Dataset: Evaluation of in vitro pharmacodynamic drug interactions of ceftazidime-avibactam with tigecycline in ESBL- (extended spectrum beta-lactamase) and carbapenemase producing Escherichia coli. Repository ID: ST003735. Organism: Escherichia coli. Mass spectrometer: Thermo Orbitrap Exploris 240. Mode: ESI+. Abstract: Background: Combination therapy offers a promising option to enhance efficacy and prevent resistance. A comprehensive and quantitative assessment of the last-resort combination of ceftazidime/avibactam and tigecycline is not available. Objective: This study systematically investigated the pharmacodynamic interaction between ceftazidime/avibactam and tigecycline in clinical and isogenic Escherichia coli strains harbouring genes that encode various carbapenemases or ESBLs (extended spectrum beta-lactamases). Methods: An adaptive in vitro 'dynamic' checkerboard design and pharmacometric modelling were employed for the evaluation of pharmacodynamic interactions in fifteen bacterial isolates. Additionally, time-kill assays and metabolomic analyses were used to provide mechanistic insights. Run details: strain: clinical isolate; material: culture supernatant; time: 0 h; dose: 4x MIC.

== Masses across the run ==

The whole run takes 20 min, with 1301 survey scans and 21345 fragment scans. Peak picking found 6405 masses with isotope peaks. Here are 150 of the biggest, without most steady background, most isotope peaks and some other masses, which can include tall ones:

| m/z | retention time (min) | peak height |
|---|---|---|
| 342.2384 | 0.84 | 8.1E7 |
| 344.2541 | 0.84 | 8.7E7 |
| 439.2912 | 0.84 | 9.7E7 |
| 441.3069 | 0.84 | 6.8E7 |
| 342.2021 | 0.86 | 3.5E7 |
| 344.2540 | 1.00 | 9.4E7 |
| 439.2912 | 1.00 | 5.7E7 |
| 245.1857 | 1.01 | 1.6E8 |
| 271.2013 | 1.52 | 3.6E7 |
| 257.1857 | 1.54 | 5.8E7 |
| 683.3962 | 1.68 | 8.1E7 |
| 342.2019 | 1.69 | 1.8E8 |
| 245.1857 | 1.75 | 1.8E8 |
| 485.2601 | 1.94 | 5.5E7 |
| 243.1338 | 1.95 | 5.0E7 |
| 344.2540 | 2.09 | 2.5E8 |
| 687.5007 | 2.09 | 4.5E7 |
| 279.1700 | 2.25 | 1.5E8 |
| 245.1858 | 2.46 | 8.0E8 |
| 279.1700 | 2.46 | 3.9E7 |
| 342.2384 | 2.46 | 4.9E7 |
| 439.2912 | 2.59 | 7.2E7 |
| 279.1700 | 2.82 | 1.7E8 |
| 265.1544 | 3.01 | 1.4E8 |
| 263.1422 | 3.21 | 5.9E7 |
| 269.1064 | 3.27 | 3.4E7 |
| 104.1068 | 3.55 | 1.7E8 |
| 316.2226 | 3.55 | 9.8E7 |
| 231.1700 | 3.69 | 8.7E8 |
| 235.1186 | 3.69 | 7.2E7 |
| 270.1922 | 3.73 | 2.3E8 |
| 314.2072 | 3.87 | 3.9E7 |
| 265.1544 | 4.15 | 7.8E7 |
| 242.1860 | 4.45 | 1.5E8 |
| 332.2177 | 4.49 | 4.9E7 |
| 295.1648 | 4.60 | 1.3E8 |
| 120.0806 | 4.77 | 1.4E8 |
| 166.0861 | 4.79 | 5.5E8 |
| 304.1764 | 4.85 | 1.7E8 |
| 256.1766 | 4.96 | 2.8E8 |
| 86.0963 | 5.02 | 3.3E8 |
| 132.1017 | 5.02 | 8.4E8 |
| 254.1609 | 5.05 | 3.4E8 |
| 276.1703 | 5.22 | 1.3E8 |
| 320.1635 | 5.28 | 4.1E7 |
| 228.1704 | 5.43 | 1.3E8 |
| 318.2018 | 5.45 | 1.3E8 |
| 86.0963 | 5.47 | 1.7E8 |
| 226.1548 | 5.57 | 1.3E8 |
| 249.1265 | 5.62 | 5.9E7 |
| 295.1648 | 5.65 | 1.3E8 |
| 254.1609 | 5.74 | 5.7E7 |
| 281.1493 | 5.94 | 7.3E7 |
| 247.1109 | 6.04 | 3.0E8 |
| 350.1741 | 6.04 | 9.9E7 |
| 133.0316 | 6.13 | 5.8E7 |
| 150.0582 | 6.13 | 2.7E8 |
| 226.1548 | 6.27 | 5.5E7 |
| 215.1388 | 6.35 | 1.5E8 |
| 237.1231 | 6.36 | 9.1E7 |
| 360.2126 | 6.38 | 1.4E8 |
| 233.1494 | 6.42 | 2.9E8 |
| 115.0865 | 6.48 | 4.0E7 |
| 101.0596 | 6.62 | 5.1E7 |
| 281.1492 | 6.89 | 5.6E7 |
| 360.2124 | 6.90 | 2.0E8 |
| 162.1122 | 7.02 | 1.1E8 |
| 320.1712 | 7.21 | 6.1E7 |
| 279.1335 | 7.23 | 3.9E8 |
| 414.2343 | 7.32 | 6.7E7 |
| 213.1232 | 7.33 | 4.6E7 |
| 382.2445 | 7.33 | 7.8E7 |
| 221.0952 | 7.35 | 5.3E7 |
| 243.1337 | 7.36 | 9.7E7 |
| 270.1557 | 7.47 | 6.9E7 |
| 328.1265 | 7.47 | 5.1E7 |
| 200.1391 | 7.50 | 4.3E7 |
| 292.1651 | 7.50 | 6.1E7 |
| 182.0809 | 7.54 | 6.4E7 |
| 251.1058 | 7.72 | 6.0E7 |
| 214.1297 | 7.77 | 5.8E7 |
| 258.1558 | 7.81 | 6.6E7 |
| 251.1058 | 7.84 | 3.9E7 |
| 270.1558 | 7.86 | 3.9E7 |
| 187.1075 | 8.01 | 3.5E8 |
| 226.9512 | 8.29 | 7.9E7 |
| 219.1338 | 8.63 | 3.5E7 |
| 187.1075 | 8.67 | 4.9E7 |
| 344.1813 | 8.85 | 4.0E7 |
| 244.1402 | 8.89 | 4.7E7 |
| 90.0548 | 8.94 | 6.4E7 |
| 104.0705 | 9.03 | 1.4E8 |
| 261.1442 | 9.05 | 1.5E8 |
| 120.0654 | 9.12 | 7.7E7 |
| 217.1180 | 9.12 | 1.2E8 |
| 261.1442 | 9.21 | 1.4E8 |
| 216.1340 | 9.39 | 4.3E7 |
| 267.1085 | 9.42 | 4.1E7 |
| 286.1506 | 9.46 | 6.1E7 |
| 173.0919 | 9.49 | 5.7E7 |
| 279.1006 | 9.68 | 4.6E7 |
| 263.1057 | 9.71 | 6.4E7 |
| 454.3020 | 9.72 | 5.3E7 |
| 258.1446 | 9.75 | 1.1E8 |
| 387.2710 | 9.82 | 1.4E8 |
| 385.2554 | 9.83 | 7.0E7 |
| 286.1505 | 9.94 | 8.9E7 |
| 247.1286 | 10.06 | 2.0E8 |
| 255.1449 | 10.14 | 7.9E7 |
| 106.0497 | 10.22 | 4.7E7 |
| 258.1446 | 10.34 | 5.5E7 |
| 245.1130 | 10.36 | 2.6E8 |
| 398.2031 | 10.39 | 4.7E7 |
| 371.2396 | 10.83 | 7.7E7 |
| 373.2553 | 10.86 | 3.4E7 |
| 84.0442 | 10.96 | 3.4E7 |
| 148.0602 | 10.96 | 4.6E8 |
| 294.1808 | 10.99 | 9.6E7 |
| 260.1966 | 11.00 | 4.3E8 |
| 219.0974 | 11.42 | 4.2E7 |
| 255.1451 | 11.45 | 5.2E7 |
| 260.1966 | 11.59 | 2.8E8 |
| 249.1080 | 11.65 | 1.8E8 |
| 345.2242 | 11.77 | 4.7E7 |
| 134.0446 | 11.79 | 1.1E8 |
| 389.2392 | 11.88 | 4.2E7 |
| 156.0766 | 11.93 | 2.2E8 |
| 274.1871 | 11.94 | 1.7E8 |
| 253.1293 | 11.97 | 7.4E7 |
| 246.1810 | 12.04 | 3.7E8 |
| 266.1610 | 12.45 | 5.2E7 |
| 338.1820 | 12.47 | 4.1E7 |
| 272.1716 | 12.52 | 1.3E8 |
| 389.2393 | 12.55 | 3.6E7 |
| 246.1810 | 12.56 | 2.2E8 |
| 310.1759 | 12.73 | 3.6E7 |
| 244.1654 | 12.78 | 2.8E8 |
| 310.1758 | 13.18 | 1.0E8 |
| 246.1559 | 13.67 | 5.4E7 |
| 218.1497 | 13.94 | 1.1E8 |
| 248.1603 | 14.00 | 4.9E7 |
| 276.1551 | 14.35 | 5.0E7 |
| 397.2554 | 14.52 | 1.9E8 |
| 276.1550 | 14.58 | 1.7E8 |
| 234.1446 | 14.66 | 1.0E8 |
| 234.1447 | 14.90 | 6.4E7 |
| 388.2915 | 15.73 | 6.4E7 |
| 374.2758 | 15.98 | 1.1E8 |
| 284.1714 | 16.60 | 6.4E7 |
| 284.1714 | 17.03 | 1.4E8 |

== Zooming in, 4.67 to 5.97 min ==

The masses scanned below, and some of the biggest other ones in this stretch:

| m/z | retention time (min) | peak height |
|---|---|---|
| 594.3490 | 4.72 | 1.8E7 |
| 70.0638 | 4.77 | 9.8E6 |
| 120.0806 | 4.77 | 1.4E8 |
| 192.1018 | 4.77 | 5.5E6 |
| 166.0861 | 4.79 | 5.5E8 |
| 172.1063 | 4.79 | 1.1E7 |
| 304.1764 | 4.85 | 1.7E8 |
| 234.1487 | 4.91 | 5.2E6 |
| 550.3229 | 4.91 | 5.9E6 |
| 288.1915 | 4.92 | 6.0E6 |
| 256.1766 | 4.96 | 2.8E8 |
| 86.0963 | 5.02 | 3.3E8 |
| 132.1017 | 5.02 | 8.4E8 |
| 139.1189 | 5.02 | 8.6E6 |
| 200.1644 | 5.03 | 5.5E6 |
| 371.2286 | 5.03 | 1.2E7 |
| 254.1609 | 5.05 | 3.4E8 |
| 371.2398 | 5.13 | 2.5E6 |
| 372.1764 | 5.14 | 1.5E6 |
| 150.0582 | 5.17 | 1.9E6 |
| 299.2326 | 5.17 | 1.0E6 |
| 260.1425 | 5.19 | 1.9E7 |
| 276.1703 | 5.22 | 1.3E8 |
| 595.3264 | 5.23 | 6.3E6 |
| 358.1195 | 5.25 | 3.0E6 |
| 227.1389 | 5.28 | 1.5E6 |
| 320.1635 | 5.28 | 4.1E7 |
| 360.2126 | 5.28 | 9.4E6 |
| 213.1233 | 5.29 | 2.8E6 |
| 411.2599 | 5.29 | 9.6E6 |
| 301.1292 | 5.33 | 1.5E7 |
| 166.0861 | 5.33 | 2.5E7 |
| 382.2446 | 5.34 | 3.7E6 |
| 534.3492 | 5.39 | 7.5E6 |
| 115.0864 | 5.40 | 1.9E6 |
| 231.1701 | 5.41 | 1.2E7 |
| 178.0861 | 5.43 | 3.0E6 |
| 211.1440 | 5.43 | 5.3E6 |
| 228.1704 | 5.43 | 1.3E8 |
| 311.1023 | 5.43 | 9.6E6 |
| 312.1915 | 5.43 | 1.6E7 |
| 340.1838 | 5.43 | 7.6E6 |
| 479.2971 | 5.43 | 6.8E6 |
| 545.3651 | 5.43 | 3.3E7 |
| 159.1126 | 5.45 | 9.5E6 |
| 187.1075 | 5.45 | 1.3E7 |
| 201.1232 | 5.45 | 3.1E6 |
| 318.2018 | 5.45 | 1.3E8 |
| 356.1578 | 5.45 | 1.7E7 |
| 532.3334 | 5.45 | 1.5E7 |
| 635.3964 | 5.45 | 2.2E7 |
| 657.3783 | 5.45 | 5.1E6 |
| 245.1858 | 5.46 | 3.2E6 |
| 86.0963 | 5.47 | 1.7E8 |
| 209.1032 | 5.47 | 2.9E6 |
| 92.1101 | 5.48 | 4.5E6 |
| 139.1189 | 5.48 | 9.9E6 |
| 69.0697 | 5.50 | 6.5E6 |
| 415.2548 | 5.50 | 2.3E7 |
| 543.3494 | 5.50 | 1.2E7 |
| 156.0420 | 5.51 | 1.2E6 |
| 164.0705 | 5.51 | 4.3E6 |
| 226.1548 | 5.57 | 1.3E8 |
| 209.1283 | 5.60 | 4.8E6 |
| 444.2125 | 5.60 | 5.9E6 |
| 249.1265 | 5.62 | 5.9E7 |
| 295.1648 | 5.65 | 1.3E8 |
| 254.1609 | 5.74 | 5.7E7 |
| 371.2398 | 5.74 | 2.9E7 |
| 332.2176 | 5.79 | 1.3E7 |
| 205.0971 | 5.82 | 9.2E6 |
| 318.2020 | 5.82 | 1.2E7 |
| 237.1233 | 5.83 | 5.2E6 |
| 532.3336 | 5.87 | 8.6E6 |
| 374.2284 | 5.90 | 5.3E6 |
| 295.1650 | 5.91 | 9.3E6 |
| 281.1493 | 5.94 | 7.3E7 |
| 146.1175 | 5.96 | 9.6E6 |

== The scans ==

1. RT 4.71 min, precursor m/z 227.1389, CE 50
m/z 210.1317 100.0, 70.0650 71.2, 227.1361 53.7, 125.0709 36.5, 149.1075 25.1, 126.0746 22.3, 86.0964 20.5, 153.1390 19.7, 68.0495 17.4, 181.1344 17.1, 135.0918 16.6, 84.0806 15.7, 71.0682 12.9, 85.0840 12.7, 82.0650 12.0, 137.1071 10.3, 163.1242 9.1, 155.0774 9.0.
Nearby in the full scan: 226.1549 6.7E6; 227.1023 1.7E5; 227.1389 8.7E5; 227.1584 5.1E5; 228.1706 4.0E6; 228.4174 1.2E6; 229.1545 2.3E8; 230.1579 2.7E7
Losses from the precursor: CH2O2 to 181.1344, C2H2O3 to 153.1390. By mass alone: 153.1390 C9H17N2+, 149.1075 C9H13N2+, 137.1071 C8H13N2+, 135.0918 C8H11N2+, 125.0709 C6H9N2O+, 86.0964 C5H12N+, 84.0806 C5H10N+, 82.0650 C5H8N+, 70.0650 C4H8N+, 68.0495 C4H6N+. Often a marker: 86.0964 (leucine or isoleucine immonium), 84.0806 (lysine or pipecolate immonium), 70.0650 (proline immonium); isomers are possible.

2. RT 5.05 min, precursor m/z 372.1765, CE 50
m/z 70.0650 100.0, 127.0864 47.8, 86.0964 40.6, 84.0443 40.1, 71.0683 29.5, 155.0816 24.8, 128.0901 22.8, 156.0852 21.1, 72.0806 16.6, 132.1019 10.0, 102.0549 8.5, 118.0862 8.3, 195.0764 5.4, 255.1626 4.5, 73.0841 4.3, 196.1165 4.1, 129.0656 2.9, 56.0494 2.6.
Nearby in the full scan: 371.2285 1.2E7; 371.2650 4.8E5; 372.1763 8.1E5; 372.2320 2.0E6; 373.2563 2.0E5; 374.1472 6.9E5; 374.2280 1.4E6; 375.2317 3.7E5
Composition C16H26N3O7+; not identified further. Confidence 0.95.
Assigned peaks:
- 195.0764: C9H11N2O3+
- 155.0816: C7H11N2O2+
- 132.1019: C6H14NO2+
- 127.0864: C6H11N2O+
- 118.0862: C5H12NO2+
- 102.0549: C4H8NO2+
- 86.0964: C5H12N+
- 84.0443: C4H6NO+
- 72.0806: C4H10N+
- 70.0650: C4H8N+

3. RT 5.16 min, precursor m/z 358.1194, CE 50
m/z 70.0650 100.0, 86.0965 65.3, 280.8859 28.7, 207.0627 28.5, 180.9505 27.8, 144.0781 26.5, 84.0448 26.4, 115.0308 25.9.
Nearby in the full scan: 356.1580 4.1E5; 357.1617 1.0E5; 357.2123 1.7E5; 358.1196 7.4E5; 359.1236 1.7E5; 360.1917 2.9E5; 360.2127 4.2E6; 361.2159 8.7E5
C13H25KN3O4S+; most likely C13H25N3O4S as [M+K]+. No structure assigned. Confidence 0.93. Likely class: Carboxylic acids and derivatives. This ion alone may not settle the call.
Assigned peaks:
- 86.0965: C5H12N+
- 84.0448: C4H6NO+
- 70.0650: C4H8N+

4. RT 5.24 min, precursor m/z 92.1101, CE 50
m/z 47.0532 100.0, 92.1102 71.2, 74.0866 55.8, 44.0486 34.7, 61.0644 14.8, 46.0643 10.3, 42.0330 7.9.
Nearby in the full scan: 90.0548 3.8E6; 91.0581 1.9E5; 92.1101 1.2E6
Losses from the precursor: C2H7N to 47.0532.

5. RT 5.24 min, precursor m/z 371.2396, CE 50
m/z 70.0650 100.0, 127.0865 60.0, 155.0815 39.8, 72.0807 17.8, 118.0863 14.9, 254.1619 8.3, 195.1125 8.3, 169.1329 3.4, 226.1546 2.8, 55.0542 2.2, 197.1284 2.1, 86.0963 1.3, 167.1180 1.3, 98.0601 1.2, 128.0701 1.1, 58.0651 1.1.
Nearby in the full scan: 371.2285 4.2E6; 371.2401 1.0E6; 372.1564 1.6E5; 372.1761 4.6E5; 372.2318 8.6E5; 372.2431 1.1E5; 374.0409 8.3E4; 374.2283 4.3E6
Ranked ion formulas (unconfirmed): C16H31N6O4+ 0.58. If right, neutral C16H30N6O4, [M+H]+. Assuming C16H31N6O4+: assigned product ions: 254.1619 C11H20N5O2+, 195.1125 C10H15N2O2+, 155.0815 C7H11N2O2+, 127.0865 C6H11N2O+, 118.0863 C5H12NO2+, 72.0807 C4H10N+, 70.0650 C4H8N+. The spectrum may be mixed.

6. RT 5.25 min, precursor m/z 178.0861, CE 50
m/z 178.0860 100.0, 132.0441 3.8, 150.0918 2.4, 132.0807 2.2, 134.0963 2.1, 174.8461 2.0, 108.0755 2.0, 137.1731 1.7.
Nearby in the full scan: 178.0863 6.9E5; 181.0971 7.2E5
C10H12NO2+; most likely C10H11NO2 as [M+H]+. No structure assigned. Confidence 0.71.
Chance of each structure for C10H11NO2 [M+H]+:
- CC1CCc2c(C(=O)O)cncc21, p=0.14
- Cc1cc(C(=O)O)c2c(n1)CCC2, p=0.05
- 1-ethoxyindol-6-ol, CCOn1ccc2ccc(O)cc21, p=0.03
- not listed, p=0.78
Assigned peaks:
- 178.0860: C10H12NO2+ precursor
- 150.0918: C9H12NO+ loss of CO
- 134.0963: C9H12N+ loss of CO2
- 132.0807: C9H10N+ loss of CH2O2
- 132.0441: C8H6NO+ loss of C2H6O

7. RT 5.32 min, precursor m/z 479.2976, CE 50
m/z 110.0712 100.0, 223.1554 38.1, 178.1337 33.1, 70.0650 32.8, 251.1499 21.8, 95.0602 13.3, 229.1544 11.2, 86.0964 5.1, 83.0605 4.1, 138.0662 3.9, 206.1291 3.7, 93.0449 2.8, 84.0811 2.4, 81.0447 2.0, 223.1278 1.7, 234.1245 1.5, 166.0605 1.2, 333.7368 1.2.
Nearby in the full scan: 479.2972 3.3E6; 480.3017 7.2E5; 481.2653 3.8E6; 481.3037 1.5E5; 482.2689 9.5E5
Composition C23H39N6O5+; not identified further. Confidence 1.00.
Assigned peaks:
- 251.1499: C12H19N4O2+
- 229.1544: C11H21N2O3+
- 223.1554: C11H19N4O+
- 178.1337: C10H16N3+
- 110.0712: C5H8N3+
- 95.0602: C5H7N2+
- 86.0964: C5H12N+
- 83.0605: C4H7N2+
- 70.0650: C4H8N+

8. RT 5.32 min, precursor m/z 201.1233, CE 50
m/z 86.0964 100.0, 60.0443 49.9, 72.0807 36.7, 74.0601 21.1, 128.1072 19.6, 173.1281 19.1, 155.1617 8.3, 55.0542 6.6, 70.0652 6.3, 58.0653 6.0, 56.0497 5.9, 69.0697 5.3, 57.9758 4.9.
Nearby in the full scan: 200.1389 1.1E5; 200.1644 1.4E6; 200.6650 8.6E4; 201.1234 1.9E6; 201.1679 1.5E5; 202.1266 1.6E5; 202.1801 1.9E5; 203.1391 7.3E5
Composition C9H17N2O3+; not identified further. Confidence 1.00. Likely class: Carboxylic acids and derivatives.
Assigned peaks:
- 173.1281: C8H17N2O2+ loss of CO
- 128.1072: C7H14NO+ loss of C2H3NO2
- 86.0964: C5H12N+
- 74.0601: C3H8NO+
- 72.0807: C4H10N+
- 70.0652: C4H8N+
- 69.0697: C5H9+
- 60.0443: C2H6NO+
- 58.0653: C3H8N+
- 56.0497: C3H6N+
- 55.0542: C4H7+

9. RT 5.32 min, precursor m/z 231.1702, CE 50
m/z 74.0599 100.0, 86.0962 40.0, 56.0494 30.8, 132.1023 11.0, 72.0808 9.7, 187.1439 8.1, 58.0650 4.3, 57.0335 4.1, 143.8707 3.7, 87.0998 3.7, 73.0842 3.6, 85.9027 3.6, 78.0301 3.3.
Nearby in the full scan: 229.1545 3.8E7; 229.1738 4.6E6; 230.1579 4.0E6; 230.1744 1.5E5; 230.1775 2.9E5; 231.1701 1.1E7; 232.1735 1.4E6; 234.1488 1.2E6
Composition C11H23N2O3+; not identified further. Possibly formed in the source. Confidence 1.00.
Assigned peaks:
- 187.1439: C9H19N2O2+ loss of C2H4O
- 132.1023: C6H14NO2+ loss of C5H9NO
- 86.0962: C5H12N+
- 74.0599: C3H8NO+
- 72.0808: C4H10N+
- 58.0650: C3H8N+
- 57.0335: C3H5O+
- 56.0494: C3H6N+

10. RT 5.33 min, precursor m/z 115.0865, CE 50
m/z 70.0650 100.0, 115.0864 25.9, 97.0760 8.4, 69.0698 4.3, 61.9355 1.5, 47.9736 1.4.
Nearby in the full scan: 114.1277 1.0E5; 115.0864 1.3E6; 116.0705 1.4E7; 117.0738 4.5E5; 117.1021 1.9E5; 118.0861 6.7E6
Composition C5H11N2O+; not identified further. Possibly formed in the source. Confidence 1.00.
Assigned peaks:
- 115.0864: C5H11N2O+ precursor
- 97.0760: C5H9N2+ loss of H2O
- 70.0650: C4H8N+ loss of CH3NO

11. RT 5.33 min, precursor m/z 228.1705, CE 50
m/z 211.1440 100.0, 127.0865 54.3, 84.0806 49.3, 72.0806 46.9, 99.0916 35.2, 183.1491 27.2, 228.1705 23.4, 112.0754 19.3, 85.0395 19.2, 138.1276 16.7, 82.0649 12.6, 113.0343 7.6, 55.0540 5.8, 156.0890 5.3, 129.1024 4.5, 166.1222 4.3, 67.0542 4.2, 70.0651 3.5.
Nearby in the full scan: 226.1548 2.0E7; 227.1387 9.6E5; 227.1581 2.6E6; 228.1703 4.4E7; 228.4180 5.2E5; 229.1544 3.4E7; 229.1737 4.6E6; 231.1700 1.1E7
Composition C11H22N3O2+; not identified further. Confidence 0.97. Likely class: Carboxylic acids and derivatives.
Assigned peaks:
- 228.1705: C11H22N3O2+ precursor
- 211.1440: C11H19N2O2+ loss of NH3
- 183.1491: C10H19N2O+ loss of CH3NO
- 166.1222: C10H16NO+ loss of CH6N2O
- 138.1276: C9H16N+ loss of C2H6N2O2
- 129.1024: C6H13N2O+ loss of C5H9NO
- 127.0865: C6H11N2O+
- 113.0343: C4H5N2O2+
- 112.0754: C6H10NO+
- 99.0916: C5H11N2+
- 85.0395: C3H5N2O+
- 84.0806: C5H10N+
- 82.0649: C5H8N+
- 72.0806: C4H10N+
- 67.0542: C5H7+
- 55.0540: C4H7+

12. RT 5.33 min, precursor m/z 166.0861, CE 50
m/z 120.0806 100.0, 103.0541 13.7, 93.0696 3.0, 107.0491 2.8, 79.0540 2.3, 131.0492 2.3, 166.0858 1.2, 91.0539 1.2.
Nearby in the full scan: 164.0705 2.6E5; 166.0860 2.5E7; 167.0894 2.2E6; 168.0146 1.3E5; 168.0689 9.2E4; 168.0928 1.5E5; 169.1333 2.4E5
Level 2: Phenylalanine | C9H11NO2 | [M+H]+ | NC(Cc1ccccc1)C(=O)O Isomers are not excluded.
Assigned peaks:
- 166.0858: C9H12NO2+ precursor
- 131.0492: C9H7O+ loss of H2O + NH3
- 120.0806: C8H10N+ loss of CH2O2
- 107.0491: C7H7O+ loss of C2H5NO
- 103.0541: C8H7+ loss of CH5NO2
- 93.0696: C7H9+ loss of C2H3NO2
- 91.0539: C7H7+ loss of C2H5NO2
- 79.0540: C6H7+ loss of C3H5NO2

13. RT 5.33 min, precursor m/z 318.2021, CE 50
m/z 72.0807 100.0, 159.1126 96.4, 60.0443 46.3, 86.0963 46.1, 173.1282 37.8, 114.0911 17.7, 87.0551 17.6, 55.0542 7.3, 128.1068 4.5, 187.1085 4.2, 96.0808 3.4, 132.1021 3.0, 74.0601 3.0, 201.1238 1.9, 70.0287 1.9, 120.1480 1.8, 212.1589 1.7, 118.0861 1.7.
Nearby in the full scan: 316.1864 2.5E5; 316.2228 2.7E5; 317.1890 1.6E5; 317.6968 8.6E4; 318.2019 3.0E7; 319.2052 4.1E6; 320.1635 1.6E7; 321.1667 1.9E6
C14H28N3O5+; most likely C14H27N3O5 as [M+H]+. No structure assigned. Confidence 1.00. Likely class: Carboxylic acids and derivatives.
Chance of each structure for C14H27N3O5 [M+H]+:
- Ser-Val-Leu, CC(C)CC(NC(=O)C(NC(=O)C(N)CO)C(C)C)C(=O)O, p=0.12
- Ser-Leu-Val, CC(C)CC(NC(=O)C(N)CO)C(=O)NC(C(=O)O)C(C)C, p=0.06
- Ser-Val-Ile, CCC(C)C(NC(=O)C(NC(=O)C(N)CO)C(C)C)C(=O)O, p=0.04
- not listed, p=0.78
Assigned peaks:
- 187.1085: C8H15N2O3+
- 173.1282: C8H17N2O2+
- 159.1126: C7H15N2O2+
- 128.1068: C7H14NO+
- 114.0911: C6H12NO+
- 87.0551: C3H7N2O+
- 86.0963: C5H12N+
- 72.0807: C4H10N+
- 60.0443: C2H6NO+
- 55.0542: C4H7+

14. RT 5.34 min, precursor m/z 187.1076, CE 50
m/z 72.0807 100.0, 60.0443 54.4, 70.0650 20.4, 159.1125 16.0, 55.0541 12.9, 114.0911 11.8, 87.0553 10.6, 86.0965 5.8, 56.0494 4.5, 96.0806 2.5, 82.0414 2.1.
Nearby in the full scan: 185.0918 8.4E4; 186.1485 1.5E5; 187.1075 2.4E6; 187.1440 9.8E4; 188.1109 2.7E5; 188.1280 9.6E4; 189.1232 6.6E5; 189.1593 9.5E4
Composition C8H15N2O3+; not identified further. Confidence 1.00. Likely class: Carboxylic acids and derivatives. Possibly formed in the source.
Assigned peaks:
- 159.1125: C7H15N2O2+ loss of CO
- 114.0911: C6H12NO+ loss of C2H3NO2
- 87.0553: C3H7N2O+
- 86.0965: C5H12N+
- 72.0807: C4H10N+
- 70.0650: C4H8N+
- 60.0443: C2H6NO+
- 56.0494: C3H6N+
- 55.0541: C4H7+

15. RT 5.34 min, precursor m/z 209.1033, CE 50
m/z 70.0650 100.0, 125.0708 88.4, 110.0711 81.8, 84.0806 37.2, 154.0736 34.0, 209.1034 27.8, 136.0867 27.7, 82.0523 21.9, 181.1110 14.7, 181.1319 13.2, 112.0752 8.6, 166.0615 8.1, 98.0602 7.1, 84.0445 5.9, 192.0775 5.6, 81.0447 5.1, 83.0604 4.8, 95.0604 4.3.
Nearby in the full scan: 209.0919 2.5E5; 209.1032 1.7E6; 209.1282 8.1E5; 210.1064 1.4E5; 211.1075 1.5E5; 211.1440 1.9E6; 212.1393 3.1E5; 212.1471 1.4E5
Composition C9H13N4O2+; not identified further. Confidence 0.99. Likely class: Carboxylic acids and derivatives.
Assigned peaks:
- 209.1034: C9H13N4O2+ precursor
- 192.0775: C9H10N3O2+ loss of NH3
- 166.0615: C7H8N3O2+ loss of C2H5N
- 154.0736: C7H10N2O2+•
- 136.0867: C7H10N3+ loss of C2H3NO2
- 125.0708: C6H9N2O+ loss of C3H4N2O
- 110.0711: C5H8N3+ loss of C4H5NO2
- 98.0602: C5H8NO+
- 95.0604: C5H7N2+
- 84.0806: C5H10N+
- 84.0445: C4H6NO+
- 83.0604: C4H7N2+
- 81.0447: C4H5N2+
- 70.0650: C4H8N+

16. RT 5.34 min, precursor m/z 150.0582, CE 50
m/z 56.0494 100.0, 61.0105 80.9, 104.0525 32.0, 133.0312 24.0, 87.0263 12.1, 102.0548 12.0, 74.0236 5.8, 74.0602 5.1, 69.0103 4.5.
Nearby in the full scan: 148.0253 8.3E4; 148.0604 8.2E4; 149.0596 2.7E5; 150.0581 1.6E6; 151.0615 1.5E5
Methionine, C5H11NO2S, [M+H]+, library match (level 2). SMILES C(CSC)C(N)C(=O)O. Compound class: Organic acids and derivatives > Carboxylic acids and derivatives.
Assigned peaks:
- 133.0312: C5H9O2S+ loss of NH3
- 104.0525: C4H10NS+ loss of CH2O2
- 102.0548: C4H8NO2+ loss of CH4S
- 87.0263: C4H7S+ loss of CH5NO2
- 74.0602: C3H8NO+ loss of C2H4OS
- 74.0236: C2H4NO2+ loss of C3H8S
- 61.0105: C2H5S+ loss of C3H7NO2
- 56.0494: C3H6N+ loss of C2H6O2S

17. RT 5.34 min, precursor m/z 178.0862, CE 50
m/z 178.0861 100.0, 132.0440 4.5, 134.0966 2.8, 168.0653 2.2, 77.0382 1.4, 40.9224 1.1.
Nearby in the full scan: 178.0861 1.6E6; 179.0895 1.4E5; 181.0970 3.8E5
C10H12NO2+; most likely C10H11NO2 as [M+H]+. No structure assigned. Confidence 0.90.
Chance of each structure for C10H11NO2 [M+H]+:
- 3-ethoxy-2,3-dihydroisoindol-1-one, CCOC1NC(=O)c2ccccc21, p=0.07
- ethyl 1,6-dihydrocyclopenta[b]pyrrole-2-carboxylate, CCOC(=O)c1cc2c([nH]1)CC=C2, p=0.03
- not listed, p=0.90
Assigned peaks:
- 178.0861: C10H12NO2+ precursor
- 134.0966: C9H12N+ loss of CO2
- 132.0440: C8H6NO+ loss of C2H6O
- 77.0382: C6H5+

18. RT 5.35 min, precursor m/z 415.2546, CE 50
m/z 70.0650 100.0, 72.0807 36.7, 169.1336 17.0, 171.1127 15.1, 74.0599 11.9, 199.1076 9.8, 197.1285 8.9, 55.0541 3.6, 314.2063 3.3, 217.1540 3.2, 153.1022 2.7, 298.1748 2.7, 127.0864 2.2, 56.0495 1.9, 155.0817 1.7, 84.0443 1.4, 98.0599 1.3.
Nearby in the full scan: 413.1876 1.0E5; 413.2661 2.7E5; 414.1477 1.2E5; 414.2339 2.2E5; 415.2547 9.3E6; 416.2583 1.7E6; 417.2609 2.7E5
C19H35N4O6+; most likely C19H34N4O6 as [M+H]+. No structure assigned. Confidence 1.00. Likely class: Polypeptides.
Chance of each structure for C19H34N4O6 [M+H]+:
- CC(C)C(NC(=O)C(NC(=O)C1CCCN1C(=O)C(N)C(C)O)C(C)C)C(=O)O (in silico), p=0.21
- not listed, p=0.79
Assigned peaks:
- 199.1076: C9H15N2O3+
- 197.1285: C10H17N2O2+
- 171.1127: C8H15N2O2+
- 169.1336: C9H17N2O+
- 74.0599: C3H8NO+
- 72.0807: C4H10N+
- 70.0650: C4H8N+

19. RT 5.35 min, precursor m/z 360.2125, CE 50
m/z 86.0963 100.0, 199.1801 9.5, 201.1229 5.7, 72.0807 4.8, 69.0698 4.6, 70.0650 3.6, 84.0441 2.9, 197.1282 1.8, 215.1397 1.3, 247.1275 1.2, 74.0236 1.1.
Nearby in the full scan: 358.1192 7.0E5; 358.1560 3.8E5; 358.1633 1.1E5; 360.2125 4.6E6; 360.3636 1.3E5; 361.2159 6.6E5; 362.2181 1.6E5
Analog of Leu-Glu (CC(C)CC(N)C(=O)NC(CCC(=O)O)C(=O)O); mass difference +99.0684, +C5H9NO. Ion C16H30N3O6+, neutral C16H29N3O6. The link is tentative.
Assigned peaks:
- 215.1397: C10H19N2O3+
- 201.1229: C9H17N2O3+
- 86.0963: C5H12N+
- 84.0441: C4H6NO+
- 72.0807: C4H10N+
- 70.0650: C4H8N+
- 69.0698: C5H9+

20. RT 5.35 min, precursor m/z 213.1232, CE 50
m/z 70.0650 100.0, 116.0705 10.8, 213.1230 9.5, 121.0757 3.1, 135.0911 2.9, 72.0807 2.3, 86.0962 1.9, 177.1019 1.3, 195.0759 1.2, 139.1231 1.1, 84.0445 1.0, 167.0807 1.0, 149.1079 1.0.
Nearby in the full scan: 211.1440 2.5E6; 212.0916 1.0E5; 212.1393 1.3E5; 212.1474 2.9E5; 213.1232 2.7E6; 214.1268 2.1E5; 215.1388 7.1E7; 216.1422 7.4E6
Composition C10H17N2O3+; not identified further. Confidence 1.00. Likely class: Carboxylic acids and derivatives. Possibly formed in the source.
Assigned peaks:
- 213.1230: C10H17N2O3+ precursor
- 116.0705: C5H10NO2+ loss of C5H7NO
- 70.0650: C4H8N+

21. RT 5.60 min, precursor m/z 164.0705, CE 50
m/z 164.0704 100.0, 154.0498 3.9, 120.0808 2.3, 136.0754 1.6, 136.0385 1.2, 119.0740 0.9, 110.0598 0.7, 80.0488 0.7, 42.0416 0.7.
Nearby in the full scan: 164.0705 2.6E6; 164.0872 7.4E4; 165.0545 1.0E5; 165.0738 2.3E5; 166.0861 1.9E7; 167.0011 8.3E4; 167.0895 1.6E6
Composition C9H10NO2+; not identified further. Confidence 1.00. Likely class: Pyridines and derivatives.
Chance of each structure for C9H9NO2 [M+H]+:
- 2-cyclopropylpyridine-4-carboxylic acid, O=C(O)c1ccnc(C2CC2)c1, p=0.19
- not listed, p=0.81
Assigned peaks:
- 164.0704: C9H10NO2+ precursor
- 136.0754: C8H10NO+ loss of CO
- 136.0385: C7H6NO2+ loss of C2H4
- 120.0808: C8H10N+ loss of CO2
- 110.0598: C6H8NO+ loss of C3H2O
- 80.0488: C5H6N+ loss of C4H4O2

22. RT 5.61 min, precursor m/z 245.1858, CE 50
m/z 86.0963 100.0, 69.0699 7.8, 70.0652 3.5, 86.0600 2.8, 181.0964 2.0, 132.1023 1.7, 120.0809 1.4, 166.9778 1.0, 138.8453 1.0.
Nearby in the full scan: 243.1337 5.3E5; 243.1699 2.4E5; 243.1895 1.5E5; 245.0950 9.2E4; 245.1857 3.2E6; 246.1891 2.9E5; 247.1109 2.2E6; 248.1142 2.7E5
[M+H]+ of C12H24N2O3; a weak lead is H-Leu-Ile-OH, CCC(C)C(NC(=O)C(N)CC(C)C)C(=O)O or something close to it. Confidence 0.57.
Assigned peaks:
- 86.0963: C5H12N+
- 69.0699: C5H9+

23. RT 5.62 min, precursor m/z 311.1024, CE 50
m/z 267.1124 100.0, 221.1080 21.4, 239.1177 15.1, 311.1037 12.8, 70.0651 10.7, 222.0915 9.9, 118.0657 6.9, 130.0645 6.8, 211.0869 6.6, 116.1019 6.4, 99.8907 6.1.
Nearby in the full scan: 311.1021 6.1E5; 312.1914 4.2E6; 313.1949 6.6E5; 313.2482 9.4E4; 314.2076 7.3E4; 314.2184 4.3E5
C17H15N2O4+; most likely C17H14N2O4 as [M+H]+. No structure assigned. Confidence 0.71.
Assigned peaks:
- 311.1037: C17H15N2O4+ precursor
- 267.1124: C16H15N2O2+ loss of CO2
- 239.1177: C15H15N2O+ loss of C2O3
- 222.0915: C15H12NO+ loss of C2H3NO3
- 221.1080: C15H13N2+ loss of C2H2O4
- 211.0869: C13H11N2O+
- 130.0645: C9H8N+
- 118.0657: C8H8N+
- 70.0651: C4H8N+

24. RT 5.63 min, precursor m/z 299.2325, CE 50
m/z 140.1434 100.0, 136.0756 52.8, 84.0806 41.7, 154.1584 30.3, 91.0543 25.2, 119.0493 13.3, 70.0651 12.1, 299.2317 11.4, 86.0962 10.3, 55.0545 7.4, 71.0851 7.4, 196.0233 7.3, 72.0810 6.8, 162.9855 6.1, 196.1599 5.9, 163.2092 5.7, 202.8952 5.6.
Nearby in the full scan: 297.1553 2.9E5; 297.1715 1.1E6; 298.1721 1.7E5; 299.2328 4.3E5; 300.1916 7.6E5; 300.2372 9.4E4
C16H31N2O3+; most likely C16H30N2O3 as [M+H]+. No structure assigned. Confidence 0.90. Likely class: Carboxylic acids and derivatives.
Chance of each structure for C16H30N2O3 [M+H]+:
- CC(C)CC(NC(=O)C(C(C)C)N1CCCCC1)C(=O)O, p=0.07
- CCC(C)C(NC(=O)C(C(C)C)N1CCCCC1)C(=O)O (in silico), p=0.07
- not listed, p=0.86
Assigned peaks:
- 299.2317: C16H31N2O3+ precursor
- 154.1584: C10H20N+
- 140.1434: C9H18N+
- 136.0756: C8H10NO+
- 119.0493: C8H7O+
- 91.0543: C7H7+
- 86.0962: C5H12N+
- 84.0806: C5H10N+
- 72.0810: C4H10N+
- 71.0851: C5H11+
- 70.0651: C4H8N+
- 55.0545: C4H7+

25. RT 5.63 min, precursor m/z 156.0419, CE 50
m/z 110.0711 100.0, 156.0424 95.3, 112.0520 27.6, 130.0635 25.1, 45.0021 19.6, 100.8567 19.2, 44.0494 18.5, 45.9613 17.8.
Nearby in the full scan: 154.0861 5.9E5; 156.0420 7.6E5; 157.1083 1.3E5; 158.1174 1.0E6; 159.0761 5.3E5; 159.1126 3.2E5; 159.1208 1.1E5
Composition C5H11KNO2+; not identified further. This ion alone may not settle the call. Some main peaks are unassigned, so the spectrum may be mixed.

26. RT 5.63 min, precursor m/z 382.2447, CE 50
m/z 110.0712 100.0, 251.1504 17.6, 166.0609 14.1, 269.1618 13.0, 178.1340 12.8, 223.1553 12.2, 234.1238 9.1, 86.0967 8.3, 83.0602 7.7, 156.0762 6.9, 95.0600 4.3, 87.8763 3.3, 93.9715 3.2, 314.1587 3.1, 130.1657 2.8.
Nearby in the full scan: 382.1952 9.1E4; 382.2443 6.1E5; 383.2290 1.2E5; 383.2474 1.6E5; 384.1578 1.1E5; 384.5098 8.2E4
C18H32N5O4+; most likely C18H31N5O4 as [M+H]+. No structure assigned. Confidence 1.00. Likely class: Polypeptides.
Chance of each structure for C18H31N5O4 [M+H]+:
- CC(C)CC(N)C(=O)NC(Cc1cnc[nH]1)C(=O)NC(CC(C)C)C(=O)O, p=0.15
- CCC(C)C(NC(=O)C(Cc1cnc[nH]1)NC(=O)C(N)CC(C)C)C(=O)O, p=0.09
- CCC(C)C(N)C(=O)NC(Cc1cnc[nH]1)C(=O)NC(CC(C)C)C(=O)O, p=0.05
- CCC(C)C(N)C(=O)NC(Cc1cnc[nH]1)C(=O)NC(C(=O)O)C(C)CC, p=0.04
- not listed, p=0.67
Assigned peaks:
- 269.1618: C14H23NO4+•
- 251.1504: C12H19N4O2+
- 234.1238: C12H16N3O2+
- 223.1553: C11H19N4O+
- 178.1340: C10H16N3+
- 166.0609: C7H8N3O2+
- 156.0762: C6H10N3O2+
- 110.0712: C5H8N3+
- 95.0600: C5H7N2+
- 86.0967: C5H12N+
- 83.0602: C4H7N2+

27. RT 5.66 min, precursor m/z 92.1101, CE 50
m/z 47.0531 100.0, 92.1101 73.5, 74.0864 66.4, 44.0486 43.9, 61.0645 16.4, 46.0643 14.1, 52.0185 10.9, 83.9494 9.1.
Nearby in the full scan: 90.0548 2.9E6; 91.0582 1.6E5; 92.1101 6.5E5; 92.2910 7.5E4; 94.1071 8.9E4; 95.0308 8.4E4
Losses from the precursor: C2H7N to 47.0531.

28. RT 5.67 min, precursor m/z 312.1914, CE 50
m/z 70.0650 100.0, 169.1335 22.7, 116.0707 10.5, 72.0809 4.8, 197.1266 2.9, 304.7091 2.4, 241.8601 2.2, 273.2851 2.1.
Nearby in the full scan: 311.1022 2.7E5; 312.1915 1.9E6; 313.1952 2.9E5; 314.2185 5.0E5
[M+H]+ of C15H25N3O4; a weak lead is Pro-Val-Pro, CC(C)C(NC(=O)C1CCCN1)C(=O)N1CCCC1C(=O)O or something close to it. Confidence 0.64.
Assigned peaks:
- 169.1335: C9H17N2O+
- 116.0707: C5H10NO2+
- 72.0809: C4H10N+
- 70.0650: C4H8N+

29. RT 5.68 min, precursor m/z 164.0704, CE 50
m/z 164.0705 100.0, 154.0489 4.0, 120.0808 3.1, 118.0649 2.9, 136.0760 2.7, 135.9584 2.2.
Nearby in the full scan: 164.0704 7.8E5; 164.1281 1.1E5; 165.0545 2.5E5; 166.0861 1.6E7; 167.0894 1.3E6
C9H10NO2+; most likely C9H9NO2 as [M+H]+. No structure assigned. Confidence 0.89.
Chance of each structure for C9H9NO2 [M+H]+:
- 6,7-dihydro-5H-indole-2-carboxylic acid, O=C(O)C1=CC2=CCCCC2=N1, p=0.15
- 3-phenyl-1,3-oxazolidin-2-one, O=C1OCCN1c1ccccc1, p=0.04
- 4-phenyl-1,3-oxazolidin-2-one, O=C1NC(c2ccccc2)CO1, p=0.03
- not listed, p=0.78
Assigned peaks:
- 164.0705: C9H10NO2+ precursor
- 136.0760: C8H10NO+ loss of CO
- 120.0808: C8H10N+ loss of CO2
- 118.0649: C8H8N+ loss of CH2O2

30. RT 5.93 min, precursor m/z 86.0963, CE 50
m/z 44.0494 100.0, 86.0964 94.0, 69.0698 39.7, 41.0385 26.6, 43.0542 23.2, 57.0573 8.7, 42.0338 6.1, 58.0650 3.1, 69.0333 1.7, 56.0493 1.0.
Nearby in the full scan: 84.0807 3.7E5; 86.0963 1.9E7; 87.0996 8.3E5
This mass peaks at the same time as that of scan 13, whose fragments include this mass, so it may be a piece formed before the scan. Without that clue: Composition C5H12N+; not identified further. Possibly formed in the source. Confidence 1.00.
Assigned peaks:
- 86.0964: C5H12N+ precursor
- 69.0698: C5H9+ loss of NH3
- 44.0494: C2H6N+ loss of C3H6
- 43.0542: C3H7+ loss of C2H5N
- 42.0338: C2H4N+ loss of C3H8
- 41.0385: C3H5+ loss of C2H7N

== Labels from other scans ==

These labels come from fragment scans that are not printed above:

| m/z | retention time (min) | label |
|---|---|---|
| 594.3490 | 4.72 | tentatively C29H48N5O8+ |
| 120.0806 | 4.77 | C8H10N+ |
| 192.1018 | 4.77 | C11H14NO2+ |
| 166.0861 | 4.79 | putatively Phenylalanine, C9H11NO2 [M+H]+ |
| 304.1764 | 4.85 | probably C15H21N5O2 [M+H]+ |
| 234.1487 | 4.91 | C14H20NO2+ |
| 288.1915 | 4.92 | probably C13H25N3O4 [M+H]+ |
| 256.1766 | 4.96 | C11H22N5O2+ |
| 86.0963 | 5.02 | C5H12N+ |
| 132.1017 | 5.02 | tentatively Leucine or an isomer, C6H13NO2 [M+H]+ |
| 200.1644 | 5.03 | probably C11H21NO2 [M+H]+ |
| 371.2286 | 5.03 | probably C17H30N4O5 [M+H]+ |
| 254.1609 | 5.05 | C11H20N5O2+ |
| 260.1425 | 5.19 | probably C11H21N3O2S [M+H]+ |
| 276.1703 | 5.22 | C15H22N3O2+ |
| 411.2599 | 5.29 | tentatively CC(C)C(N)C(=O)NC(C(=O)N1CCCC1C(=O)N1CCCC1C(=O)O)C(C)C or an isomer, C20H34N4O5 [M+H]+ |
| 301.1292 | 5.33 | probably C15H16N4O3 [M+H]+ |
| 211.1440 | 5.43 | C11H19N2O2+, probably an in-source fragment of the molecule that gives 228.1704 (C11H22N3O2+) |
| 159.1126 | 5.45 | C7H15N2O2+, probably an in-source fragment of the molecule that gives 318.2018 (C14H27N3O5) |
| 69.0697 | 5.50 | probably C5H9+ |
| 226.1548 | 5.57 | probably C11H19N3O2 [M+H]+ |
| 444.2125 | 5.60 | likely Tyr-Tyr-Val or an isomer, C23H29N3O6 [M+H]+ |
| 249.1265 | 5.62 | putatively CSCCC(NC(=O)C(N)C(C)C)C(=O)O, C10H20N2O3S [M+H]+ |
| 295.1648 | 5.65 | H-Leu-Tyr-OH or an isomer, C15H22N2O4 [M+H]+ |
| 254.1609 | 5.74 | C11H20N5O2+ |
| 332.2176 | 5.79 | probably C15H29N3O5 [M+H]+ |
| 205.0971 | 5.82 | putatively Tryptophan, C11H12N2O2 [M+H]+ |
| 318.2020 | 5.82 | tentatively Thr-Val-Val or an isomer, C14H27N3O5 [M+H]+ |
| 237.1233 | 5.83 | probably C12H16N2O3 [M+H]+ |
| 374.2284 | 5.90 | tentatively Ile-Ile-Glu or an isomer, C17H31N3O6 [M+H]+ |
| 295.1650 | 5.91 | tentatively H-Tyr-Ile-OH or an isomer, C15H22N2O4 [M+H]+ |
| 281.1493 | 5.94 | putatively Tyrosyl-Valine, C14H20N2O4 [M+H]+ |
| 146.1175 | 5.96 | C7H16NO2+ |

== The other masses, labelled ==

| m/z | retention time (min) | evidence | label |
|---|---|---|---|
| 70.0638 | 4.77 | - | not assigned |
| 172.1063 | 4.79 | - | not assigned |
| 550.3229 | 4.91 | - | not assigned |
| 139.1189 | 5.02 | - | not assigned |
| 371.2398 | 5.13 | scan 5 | not assigned |
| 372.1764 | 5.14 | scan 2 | C16H26N3O7+ |
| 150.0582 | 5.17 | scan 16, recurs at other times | putatively Methionine, C5H11NO2S [M+H]+ (perhaps background, or a peak's tail) |
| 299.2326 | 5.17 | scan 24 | probably C16H30N2O3 [M+H]+ |
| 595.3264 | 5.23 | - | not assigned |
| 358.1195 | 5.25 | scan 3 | probably C13H25N3O4S [M+K]+ |
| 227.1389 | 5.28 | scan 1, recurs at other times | not assigned (perhaps background, or a peak's tail) |
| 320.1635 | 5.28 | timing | probably [M+H]+ of the molecule that gives 358.1195 (C13H25N3O4S) |
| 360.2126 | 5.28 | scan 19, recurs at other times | C16H30N3O6+ (perhaps background, or a peak's tail) |
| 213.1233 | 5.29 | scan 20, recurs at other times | C10H17N2O3+ (perhaps background, or a peak's tail) |
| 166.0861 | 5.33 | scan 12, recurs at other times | putatively Phenylalanine, C9H11NO2 [M+H]+ (perhaps background, or a peak's tail) |
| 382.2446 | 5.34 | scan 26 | probably C18H31N5O4 [M+H]+ |
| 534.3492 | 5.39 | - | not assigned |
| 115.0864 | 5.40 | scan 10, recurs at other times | C5H11N2O+ (perhaps background, or a peak's tail) |
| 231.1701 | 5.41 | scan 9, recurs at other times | C11H23N2O3+ (perhaps background, or a peak's tail) |
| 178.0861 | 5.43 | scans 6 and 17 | probably C10H11NO2 [M+H]+ |
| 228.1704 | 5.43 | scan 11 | C11H22N3O2+ |
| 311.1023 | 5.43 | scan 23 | probably C17H14N2O4 [M+H]+ |
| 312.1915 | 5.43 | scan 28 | tentatively Pro-Val-Pro or an isomer, C15H25N3O4 [M+H]+ |
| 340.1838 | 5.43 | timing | probably [M+Na]+ of the molecule that gives 318.2018 (C14H27N3O5) |
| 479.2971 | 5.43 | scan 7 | C23H39N6O5+ |
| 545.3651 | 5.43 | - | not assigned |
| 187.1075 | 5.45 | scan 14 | C8H15N2O3+ |
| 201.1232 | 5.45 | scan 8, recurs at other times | C9H17N2O3+ (perhaps background, or a peak's tail) |
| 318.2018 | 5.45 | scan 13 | probably C14H27N3O5 [M+H]+ |
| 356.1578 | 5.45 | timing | probably [M+K]+ of the molecule that gives 318.2018 (C14H27N3O5) |
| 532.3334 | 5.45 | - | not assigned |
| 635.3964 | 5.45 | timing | probably [2M+H]+ of the molecule that gives 318.2018 (C14H27N3O5) |
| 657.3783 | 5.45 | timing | probably [2M+Na]+ of the molecule that gives 318.2018 (C14H27N3O5) |
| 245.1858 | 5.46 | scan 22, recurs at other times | tentatively H-Leu-Ile-OH or an isomer, C12H24N2O3 [M+H]+ (perhaps background, or a peak's tail) |
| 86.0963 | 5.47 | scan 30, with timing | C5H12N+, probably an in-source fragment of the molecule that gives 318.2018 (C14H27N3O5) |
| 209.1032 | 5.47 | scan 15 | C9H13N4O2+ |
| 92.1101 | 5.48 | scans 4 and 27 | not assigned |
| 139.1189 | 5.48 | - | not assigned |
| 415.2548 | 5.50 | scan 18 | probably C19H34N4O6 [M+H]+ |
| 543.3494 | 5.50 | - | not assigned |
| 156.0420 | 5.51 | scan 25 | probably C5H11KNO2+ (the spectrum may be mixed) |
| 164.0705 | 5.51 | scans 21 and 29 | probably C9H9NO2 [M+H]+ |
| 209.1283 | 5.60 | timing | probably [M+H-NH3]+ of the molecule that gives 226.1548 (C11H19N3O2) |
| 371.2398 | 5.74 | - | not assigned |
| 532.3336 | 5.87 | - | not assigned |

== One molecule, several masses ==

- At 5.25 min, 2 masses probably come from one molecule, C13H25N3O4S: 358.1195 [M+K]+ and 320.1635 [M+H]+.
- At 5.45 min, 7 masses probably come from one molecule, C14H27N3O5: 318.2018 [M+H]+, 340.1838 [M+Na]+, 356.1578 [M+K]+, 635.3964 [2M+H]+, 657.3783 [2M+Na]+, 86.0963 fragment and 159.1126 fragment.
- At 5.57 min, 2 masses probably come from one molecule, C11H19N3O2: 226.1548 [M+H]+ and 209.1283 [M+H-NH3]+.